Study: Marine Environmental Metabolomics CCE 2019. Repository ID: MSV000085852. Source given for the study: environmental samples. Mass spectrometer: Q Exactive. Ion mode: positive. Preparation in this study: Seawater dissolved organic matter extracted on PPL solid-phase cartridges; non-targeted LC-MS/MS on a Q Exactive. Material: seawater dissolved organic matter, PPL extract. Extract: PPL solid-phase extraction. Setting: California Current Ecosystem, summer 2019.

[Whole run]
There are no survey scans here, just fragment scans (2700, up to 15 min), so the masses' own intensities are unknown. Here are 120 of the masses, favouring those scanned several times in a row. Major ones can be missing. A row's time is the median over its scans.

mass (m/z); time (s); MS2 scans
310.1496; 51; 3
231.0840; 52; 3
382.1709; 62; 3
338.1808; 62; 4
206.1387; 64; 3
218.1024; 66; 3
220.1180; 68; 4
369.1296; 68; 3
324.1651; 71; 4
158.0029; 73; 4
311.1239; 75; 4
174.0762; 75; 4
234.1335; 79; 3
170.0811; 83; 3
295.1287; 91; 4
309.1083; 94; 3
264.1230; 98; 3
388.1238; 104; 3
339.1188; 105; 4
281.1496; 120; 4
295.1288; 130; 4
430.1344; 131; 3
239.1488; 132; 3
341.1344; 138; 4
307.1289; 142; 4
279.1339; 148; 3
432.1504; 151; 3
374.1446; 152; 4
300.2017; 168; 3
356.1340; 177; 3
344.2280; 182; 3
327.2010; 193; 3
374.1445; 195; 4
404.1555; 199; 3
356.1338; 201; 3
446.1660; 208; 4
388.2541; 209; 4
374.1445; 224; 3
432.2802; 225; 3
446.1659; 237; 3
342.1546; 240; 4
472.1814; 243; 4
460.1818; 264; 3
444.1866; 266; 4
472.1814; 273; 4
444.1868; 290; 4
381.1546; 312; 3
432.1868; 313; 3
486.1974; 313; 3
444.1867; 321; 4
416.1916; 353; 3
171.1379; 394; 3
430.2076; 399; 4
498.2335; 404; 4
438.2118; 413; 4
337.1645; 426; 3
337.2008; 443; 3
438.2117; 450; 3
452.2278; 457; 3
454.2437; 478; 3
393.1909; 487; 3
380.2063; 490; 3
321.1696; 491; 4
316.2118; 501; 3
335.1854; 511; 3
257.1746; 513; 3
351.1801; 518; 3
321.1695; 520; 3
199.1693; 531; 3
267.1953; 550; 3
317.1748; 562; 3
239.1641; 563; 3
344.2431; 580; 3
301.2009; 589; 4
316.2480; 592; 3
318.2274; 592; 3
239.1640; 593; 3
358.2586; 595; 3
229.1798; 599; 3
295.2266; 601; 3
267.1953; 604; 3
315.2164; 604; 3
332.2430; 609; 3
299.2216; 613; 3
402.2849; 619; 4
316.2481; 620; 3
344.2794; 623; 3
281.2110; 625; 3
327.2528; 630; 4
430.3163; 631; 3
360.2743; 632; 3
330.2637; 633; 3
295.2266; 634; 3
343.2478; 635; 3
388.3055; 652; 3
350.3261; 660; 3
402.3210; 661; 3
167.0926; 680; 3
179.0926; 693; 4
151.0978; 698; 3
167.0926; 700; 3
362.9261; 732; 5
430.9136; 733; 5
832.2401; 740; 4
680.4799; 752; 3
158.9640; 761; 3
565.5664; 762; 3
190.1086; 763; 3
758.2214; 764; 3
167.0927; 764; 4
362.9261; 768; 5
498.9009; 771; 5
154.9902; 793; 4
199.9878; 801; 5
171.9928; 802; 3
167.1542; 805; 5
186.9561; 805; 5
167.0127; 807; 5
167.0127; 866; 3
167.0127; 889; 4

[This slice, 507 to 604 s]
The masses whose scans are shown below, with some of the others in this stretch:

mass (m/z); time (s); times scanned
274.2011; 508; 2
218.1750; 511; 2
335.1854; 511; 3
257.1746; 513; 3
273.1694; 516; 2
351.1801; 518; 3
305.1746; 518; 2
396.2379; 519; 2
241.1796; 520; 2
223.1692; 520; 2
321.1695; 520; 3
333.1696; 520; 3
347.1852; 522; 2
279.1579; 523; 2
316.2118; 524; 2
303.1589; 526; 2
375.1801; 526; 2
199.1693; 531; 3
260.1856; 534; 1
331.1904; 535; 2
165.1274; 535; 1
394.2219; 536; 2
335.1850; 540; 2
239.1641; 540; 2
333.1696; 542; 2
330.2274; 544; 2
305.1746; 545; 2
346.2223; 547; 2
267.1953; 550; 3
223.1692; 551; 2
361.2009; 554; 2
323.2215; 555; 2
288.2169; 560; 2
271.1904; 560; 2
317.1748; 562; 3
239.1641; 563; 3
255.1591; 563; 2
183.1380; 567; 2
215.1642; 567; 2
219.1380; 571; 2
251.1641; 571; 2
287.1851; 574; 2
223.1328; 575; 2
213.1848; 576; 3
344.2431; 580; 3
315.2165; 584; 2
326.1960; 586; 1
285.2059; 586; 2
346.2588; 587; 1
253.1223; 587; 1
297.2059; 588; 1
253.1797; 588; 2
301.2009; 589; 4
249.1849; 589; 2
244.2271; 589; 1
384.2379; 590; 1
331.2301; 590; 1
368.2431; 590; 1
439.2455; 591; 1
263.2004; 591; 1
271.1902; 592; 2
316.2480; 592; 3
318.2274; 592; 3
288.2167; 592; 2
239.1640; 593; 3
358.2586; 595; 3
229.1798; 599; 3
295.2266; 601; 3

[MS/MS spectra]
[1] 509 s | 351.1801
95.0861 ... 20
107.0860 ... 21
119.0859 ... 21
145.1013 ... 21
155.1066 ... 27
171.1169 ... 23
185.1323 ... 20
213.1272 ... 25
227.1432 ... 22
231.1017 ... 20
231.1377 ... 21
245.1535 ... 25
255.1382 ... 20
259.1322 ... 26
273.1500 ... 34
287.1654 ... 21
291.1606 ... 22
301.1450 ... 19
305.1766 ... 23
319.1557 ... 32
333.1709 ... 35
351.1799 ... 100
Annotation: Fragment formulas: 333.1709 C19H25O5+, 273.1500 C17H21O3+. Likely formula C19H26O6 ([M+H]+, ion C19H27O6+).

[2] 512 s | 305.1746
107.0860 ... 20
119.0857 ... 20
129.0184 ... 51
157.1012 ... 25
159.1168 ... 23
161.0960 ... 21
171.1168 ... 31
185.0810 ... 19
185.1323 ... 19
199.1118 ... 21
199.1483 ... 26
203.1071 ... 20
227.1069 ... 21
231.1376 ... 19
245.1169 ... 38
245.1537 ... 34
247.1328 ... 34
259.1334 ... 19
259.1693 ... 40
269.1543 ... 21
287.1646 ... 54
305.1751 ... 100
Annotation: Fragments: 287.1646 C18H23O3+, 129.0184 C5H5O4+. Ion formula C18H25O4+; adduct and structure open.

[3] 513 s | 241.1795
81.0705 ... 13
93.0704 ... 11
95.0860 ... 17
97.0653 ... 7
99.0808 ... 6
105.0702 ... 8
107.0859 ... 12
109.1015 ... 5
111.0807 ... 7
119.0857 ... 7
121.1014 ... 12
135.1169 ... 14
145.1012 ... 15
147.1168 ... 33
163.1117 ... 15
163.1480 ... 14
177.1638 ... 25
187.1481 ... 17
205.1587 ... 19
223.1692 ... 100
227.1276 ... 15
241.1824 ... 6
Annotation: Precursor loses H2O to 223.1692, 2 H2O to 205.1587, 3 H2O to 187.1481, CH2O2 + H2O to 177.1638. Assigned product ions: 223.1692 C14H23O2+, 205.1587 C14H21O+, 187.1481 C14H19+, 177.1638 C13H21+, 147.1168 C11H15+, 95.0860 C7H11+. Likely formula C14H24O3 ([M+H]+, ion C14H25O3+).

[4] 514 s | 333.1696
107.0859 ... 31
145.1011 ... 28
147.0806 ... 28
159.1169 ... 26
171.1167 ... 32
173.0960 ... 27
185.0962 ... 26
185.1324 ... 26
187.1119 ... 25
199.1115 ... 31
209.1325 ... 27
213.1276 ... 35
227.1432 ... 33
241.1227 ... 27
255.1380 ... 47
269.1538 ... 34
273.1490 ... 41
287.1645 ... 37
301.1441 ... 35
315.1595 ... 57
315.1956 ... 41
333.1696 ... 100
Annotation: Comes out with scan 1, and the two masses fit one molecule, C19H26O6, as [M+H]+ there and [M+H-H2O]+ here. So this ion is probably C19H25O5+.

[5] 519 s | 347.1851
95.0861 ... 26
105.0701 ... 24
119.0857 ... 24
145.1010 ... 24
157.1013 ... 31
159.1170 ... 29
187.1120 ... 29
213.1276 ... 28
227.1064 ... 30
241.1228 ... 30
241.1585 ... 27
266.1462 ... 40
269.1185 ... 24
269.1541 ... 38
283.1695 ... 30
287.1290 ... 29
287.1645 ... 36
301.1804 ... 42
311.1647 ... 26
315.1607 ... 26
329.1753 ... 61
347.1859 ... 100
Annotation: Assigned ions: 329.1753 C20H25O4+, 301.1804 C19H25O3+. Ion formula C20H27O5+; adduct and structure open.

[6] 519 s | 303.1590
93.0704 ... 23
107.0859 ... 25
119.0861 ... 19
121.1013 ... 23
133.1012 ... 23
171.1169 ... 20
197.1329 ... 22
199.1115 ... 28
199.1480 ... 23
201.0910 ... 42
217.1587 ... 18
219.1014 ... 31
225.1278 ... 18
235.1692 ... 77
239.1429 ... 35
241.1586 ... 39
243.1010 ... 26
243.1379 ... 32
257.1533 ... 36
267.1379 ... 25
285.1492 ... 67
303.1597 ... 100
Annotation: Peaks explained: 285.1492 C18H21O3+, 201.0910 C13H13O2+. Ion formula C18H23O4+; adduct and structure open.

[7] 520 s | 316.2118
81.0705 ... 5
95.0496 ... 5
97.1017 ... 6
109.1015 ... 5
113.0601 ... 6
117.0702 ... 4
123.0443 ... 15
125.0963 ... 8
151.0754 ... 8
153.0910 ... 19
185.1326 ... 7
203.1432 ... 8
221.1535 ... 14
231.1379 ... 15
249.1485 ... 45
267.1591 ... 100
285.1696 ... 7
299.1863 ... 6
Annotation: Assigned ions: 267.1591 C15H23O4+, 249.1485 C15H21O3+, 153.0910 C9H13O2+. Likely formula C16H26O5 ([M+NH4]+, ion C16H30NO5+).

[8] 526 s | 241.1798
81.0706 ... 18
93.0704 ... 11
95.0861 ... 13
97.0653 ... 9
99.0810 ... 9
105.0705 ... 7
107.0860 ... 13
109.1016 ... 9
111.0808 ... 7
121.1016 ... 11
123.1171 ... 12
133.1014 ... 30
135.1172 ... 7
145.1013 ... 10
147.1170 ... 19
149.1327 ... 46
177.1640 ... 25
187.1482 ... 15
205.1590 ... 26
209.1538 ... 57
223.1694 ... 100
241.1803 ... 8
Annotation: Peaks explained: 223.1694 C14H23O2+, 209.1538 C13H21O2+, 149.1327 C11H17+. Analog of FA 18:2;O; mass difference -56.0626, -C4H8. Ion C14H25O3+, neutral C14H24O3. Most simply C4H8 fewer (shorter chain), position undetermined. The formula is firmer than the structure.

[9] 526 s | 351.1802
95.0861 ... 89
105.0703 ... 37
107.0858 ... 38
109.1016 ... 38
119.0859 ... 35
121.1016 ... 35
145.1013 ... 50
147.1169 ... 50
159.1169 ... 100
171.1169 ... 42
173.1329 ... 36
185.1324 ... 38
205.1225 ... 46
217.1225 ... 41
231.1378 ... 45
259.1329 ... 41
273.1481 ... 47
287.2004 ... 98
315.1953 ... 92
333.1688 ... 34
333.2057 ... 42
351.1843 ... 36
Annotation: Fragments: 159.1169 C12H15+, 95.0861 C7H11+. Ion formula C19H27O6+; adduct and structure open.

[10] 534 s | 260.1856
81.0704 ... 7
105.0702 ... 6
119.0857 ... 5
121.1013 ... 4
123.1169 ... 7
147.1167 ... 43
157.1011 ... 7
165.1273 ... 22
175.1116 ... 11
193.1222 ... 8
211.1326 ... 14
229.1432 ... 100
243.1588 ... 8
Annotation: Precursor loses CH5N to 229.1432. Fragments: 175.1116 C12H15O+, 165.1273 C11H17O+, 147.1167 C11H15+. Likely formula C13H22O4 ([M+NH4]+, ion C13H26NO4+).

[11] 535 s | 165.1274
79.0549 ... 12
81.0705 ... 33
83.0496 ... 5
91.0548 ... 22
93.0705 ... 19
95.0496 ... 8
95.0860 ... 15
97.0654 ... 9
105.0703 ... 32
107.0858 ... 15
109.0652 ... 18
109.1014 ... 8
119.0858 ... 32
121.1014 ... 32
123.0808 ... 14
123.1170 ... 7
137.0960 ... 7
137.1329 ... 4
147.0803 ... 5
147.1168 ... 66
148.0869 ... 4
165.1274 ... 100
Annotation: Precursor loses H2O to 147.1168, C3H6 to 123.0808, C2H6O to 119.0858, C4H8 to 109.0652. Peaks explained: 147.1168 C11H15+, 81.0705 C6H9+. Likely formula C11H16O ([M+H]+, ion C11H17O+). Class: Organooxygen compounds.
Ranked candidates for C11H16O [M+H]+:
  0.10 bicyclo[5.3.1]undec-7-en-2-one, O=C1CCCCC2=CCCC1C2
  0.90 not listed

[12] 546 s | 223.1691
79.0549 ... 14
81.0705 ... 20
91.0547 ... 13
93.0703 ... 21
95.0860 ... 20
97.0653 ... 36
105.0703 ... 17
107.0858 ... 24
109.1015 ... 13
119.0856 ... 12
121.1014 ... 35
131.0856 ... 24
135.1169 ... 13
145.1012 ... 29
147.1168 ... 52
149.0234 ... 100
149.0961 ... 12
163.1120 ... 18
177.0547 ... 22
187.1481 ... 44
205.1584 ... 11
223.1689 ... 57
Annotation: Precursor loses H2O to 205.1584, 2 H2O to 187.1481. Ion formula C14H23O2+; adduct and structure open.

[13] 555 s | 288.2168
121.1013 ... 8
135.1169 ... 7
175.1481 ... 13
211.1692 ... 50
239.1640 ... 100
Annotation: Assigned product ions: 211.1692 C13H23O2+, 175.1481 C13H19+. Likely formula C15H26O4 ([M+NH4]+, ion C15H30NO4+).

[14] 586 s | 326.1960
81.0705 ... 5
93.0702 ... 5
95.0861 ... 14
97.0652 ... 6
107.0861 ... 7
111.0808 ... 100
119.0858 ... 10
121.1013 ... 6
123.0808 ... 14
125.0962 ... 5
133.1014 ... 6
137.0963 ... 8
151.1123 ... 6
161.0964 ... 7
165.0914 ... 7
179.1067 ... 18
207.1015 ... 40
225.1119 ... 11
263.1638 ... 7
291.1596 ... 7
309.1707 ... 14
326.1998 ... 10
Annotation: Precursor loses NH3 to 309.1707. Fragment formulas: 207.1015 C12H15O3+, 179.1067 C11H15O2+, 111.0808 C7H11O+, 95.0861 C7H11+. Likely formula C17H24O5 ([M+NH4]+, ion C17H28NO5+).

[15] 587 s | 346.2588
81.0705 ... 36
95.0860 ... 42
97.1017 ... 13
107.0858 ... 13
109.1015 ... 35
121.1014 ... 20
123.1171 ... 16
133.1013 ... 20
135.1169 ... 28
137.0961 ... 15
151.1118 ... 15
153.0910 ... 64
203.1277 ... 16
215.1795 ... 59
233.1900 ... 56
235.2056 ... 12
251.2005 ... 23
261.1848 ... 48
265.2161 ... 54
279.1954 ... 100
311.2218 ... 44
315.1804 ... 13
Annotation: Precursor loses H2O + NH3 to 311.2218. Fragments: 233.1900 C16H25O+, 215.1795 C16H23+, 153.0910 C9H13O2+. Likely formula C18H32O5 ([M+NH4]+, ion C18H36NO5+).

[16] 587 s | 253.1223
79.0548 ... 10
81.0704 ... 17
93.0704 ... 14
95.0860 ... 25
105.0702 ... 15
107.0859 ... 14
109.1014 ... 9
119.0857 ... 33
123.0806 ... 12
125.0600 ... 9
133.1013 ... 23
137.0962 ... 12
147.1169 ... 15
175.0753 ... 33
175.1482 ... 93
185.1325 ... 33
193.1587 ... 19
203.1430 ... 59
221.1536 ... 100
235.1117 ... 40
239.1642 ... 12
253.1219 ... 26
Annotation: Precursor loses H2O to 235.1117, C6H6 to 175.0753. Fragment formulas: 235.1117 C17H15O+, 175.0753 C11H11O2+, 119.0857 C9H11+, 95.0860 C7H11+. Likely formula C17H16O2 ([M+H]+, ion C17H17O2+).

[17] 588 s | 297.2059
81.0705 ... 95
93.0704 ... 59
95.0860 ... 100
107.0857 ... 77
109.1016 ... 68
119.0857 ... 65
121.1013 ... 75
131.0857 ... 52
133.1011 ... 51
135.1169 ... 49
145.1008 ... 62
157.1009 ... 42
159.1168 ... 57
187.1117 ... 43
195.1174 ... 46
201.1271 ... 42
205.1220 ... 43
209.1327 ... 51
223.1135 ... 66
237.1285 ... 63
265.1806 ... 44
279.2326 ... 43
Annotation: Precursor loses CH4O to 265.1806. Ion formula C17H29O4+; adduct and structure open. This scan alone may not settle the call.

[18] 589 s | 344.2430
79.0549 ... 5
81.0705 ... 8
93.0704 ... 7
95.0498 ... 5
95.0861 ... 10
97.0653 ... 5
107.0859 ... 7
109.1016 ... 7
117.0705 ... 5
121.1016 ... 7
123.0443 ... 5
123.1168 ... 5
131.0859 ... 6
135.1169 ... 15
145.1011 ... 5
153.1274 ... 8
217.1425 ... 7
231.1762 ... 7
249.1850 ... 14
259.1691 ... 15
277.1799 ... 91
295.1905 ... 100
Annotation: Fragment formulas: 295.1905 C17H27O4+, 277.1799 C17H25O3+, 249.1850 C16H25O2+, 135.1169 C10H15+. Likely formula C18H30O5 ([M+NH4]+, ion C18H34NO5+).

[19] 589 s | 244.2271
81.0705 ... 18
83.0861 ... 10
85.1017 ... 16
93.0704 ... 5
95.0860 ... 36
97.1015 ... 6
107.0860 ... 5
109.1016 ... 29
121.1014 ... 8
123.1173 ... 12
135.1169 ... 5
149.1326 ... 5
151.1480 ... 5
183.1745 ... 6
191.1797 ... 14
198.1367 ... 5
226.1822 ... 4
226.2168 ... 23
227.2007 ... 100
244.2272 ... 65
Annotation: Precursor loses NH3 to 227.2007, H2O to 226.2168. Assigned ions: 227.2007 C14H27O2+, 109.1016 C8H13+, 95.0860 C7H11+. Likely N-lauroylethanolamine, CCCCCCCCCCCC(=O)NCCO or a close isomer (C14H29NO2, [M+H]+). Class: Organonitrogen compounds.

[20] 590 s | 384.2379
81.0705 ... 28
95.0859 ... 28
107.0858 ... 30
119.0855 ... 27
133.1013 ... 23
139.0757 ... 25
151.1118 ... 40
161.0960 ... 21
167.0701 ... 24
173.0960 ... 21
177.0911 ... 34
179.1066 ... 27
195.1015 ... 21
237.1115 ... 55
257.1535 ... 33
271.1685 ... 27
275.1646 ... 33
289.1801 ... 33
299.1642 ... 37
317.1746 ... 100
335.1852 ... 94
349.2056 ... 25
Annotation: Assigned product ions: 289.1801 C18H25O3+, 177.0911 C11H13O2+, 151.1118 C10H15O+. Likely formula C20H30O6 ([M+NH4]+, ion C20H34NO6+).

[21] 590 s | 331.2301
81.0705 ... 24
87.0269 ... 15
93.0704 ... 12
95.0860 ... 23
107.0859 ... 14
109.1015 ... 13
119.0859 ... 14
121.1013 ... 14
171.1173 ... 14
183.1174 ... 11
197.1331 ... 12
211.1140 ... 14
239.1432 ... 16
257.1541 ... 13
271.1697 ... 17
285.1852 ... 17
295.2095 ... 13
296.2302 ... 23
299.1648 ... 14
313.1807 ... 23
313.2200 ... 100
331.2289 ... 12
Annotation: Precursor loses H2O to 313.2200, 2 H2O to 295.2095. Likely formula C18H34O3S ([M+H]+, ion C18H35O3S+). This scan alone may not settle the call.

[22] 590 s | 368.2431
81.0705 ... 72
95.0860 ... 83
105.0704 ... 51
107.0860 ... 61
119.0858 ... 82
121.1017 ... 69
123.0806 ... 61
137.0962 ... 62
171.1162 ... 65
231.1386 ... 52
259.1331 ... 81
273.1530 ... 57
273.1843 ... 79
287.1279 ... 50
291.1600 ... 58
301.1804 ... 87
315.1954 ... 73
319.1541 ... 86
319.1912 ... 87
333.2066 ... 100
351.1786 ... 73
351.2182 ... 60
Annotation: Likely formula C20H30O5 ([M+NH4]+, ion C20H34NO5+).

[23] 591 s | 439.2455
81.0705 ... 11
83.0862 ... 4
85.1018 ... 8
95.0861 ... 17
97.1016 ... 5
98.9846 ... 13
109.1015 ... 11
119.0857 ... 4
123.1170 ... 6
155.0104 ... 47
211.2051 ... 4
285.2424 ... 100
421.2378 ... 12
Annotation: Precursor loses H2O to 421.2378. Assigned ions: 421.2378 C20H38O7P+, 155.0104 C3H8O5P+, 109.1015 C8H13+, 98.9846 H4O4P+, 95.0861 C7H11+, 81.0705 C6H9+. Best ion formula, uncertain: C20H40O8P+.

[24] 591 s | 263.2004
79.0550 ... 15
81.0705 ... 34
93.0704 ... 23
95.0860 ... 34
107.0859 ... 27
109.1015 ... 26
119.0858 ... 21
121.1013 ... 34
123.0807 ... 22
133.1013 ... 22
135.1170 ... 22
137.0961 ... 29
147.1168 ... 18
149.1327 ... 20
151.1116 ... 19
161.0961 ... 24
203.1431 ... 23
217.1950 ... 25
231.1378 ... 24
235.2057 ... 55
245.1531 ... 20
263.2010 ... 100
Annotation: Fragment formulas: 235.2057 C16H27O+, 137.0961 C9H13O+, 121.1013 C9H13+, 107.0859 C8H11+, 95.0860 C7H11+, 81.0705 C6H9+. Ion formula C17H27O2+; adduct and structure open.

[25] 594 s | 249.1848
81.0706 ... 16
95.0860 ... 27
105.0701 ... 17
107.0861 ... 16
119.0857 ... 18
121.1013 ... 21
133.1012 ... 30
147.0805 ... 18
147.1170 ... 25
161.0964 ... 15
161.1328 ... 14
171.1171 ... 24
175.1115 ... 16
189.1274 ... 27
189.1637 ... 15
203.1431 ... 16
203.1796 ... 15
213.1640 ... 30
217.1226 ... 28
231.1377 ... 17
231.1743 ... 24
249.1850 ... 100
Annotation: Ion formula C16H25O2+; adduct and structure open.

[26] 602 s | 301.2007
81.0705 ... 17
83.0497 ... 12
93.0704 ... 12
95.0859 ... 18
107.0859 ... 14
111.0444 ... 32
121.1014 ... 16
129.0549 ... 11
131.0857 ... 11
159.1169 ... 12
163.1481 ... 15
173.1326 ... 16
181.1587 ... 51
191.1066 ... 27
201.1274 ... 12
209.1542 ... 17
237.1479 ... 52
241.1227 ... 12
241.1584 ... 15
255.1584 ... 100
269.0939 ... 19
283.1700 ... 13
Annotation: Assigned product ions: 181.1587 C12H21O+, 111.0444 C6H7O2+. Likely formula C16H28O5 ([M+H]+, ion C16H29O5+).

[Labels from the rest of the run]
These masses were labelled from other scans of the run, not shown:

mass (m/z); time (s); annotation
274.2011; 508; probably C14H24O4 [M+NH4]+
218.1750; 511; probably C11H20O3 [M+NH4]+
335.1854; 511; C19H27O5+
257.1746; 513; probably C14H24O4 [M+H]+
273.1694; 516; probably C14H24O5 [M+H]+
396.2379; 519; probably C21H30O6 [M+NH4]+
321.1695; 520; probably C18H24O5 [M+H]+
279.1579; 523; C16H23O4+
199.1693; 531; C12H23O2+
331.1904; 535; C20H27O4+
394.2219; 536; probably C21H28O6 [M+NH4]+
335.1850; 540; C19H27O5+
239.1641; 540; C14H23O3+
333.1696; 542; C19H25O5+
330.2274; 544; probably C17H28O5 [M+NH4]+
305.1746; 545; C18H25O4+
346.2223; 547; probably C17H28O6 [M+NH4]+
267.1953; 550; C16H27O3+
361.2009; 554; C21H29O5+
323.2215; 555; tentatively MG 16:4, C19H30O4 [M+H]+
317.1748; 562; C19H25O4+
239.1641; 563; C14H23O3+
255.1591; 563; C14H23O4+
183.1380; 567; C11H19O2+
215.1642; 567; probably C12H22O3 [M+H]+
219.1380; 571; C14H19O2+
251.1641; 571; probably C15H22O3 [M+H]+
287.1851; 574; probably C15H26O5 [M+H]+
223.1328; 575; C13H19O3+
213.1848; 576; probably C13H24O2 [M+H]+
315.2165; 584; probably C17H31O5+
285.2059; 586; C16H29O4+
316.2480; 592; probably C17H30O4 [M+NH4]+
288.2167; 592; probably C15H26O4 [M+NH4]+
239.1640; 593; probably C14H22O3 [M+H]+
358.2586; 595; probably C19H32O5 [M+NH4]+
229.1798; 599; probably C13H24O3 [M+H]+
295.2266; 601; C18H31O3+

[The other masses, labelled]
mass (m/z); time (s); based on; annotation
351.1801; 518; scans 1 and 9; probably C19H26O6 [M+H]+
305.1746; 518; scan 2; C18H25O4+
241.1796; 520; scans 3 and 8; probably C14H24O3 [M+H]+
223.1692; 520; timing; probably [M+H-H2O]+ of the molecule that gives 241.1796 (C14H24O3)
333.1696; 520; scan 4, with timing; probably [M+H-H2O]+ of the molecule that gives 351.1801 (C19H26O6)
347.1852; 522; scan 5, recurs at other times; C20H27O5+ (perhaps background, or a peak's tail)
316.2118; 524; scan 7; probably C16H26O5 [M+NH4]+
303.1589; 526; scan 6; C18H23O4+
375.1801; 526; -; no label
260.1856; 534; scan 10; probably C13H22O4 [M+NH4]+
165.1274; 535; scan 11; probably C11H16O [M+H]+
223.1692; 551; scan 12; C14H23O2+
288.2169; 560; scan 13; probably C15H26O4 [M+NH4]+
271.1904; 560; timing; probably [M+H]+ of the molecule that gives 288.2169 (C15H26O4)
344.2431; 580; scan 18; probably C18H30O5 [M+NH4]+
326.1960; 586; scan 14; probably C17H24O5 [M+NH4]+
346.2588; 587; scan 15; probably C18H32O5 [M+NH4]+
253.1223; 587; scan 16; probably C17H16O2 [M+H]+
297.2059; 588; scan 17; probably C17H29O4+
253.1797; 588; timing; probably [M+H-H2O]+ of the molecule that gives 288.2167 (C15H26O4)
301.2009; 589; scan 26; probably C16H28O5 [M+H]+
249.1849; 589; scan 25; C16H25O2+
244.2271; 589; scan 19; likely N-lauroylethanolamine or an isomer, C14H29NO2 [M+H]+
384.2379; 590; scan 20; probably C20H30O6 [M+NH4]+
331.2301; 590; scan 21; probably C18H34O3S [M+H]+
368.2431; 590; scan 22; probably C20H30O5 [M+NH4]+
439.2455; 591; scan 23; tentatively C20H40O8P+
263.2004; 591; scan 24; C17H27O2+
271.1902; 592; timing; probably [M+H]+ of the molecule that gives 288.2167 (C15H26O4)
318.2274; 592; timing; probably [M+NH4]+ of the molecule that gives 301.2009 (C16H28O5)

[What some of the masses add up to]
- At 518 s, 2 masses probably come from one molecule, C19H26O6: 351.1801 [M+H]+ and 333.1696 [M+H-H2O]+.
- At 520 s, 2 masses probably come from one molecule, C14H24O3: 241.1796 [M+H]+ and 223.1692 [M+H-H2O]+.
- At 560 s, 2 masses probably come from one molecule, C15H26O4: 288.2169 [M+NH4]+ and 271.1904 [M+H]+.
- At 589 s, 2 masses probably come from one molecule, C16H28O5: 301.2009 [M+H]+ and 318.2274 [M+NH4]+.
- At 592 s, 3 masses probably come from one molecule, C15H26O4: 288.2167 [M+NH4]+, 271.1902 [M+H]+ and 253.1797 [M+H-H2O]+.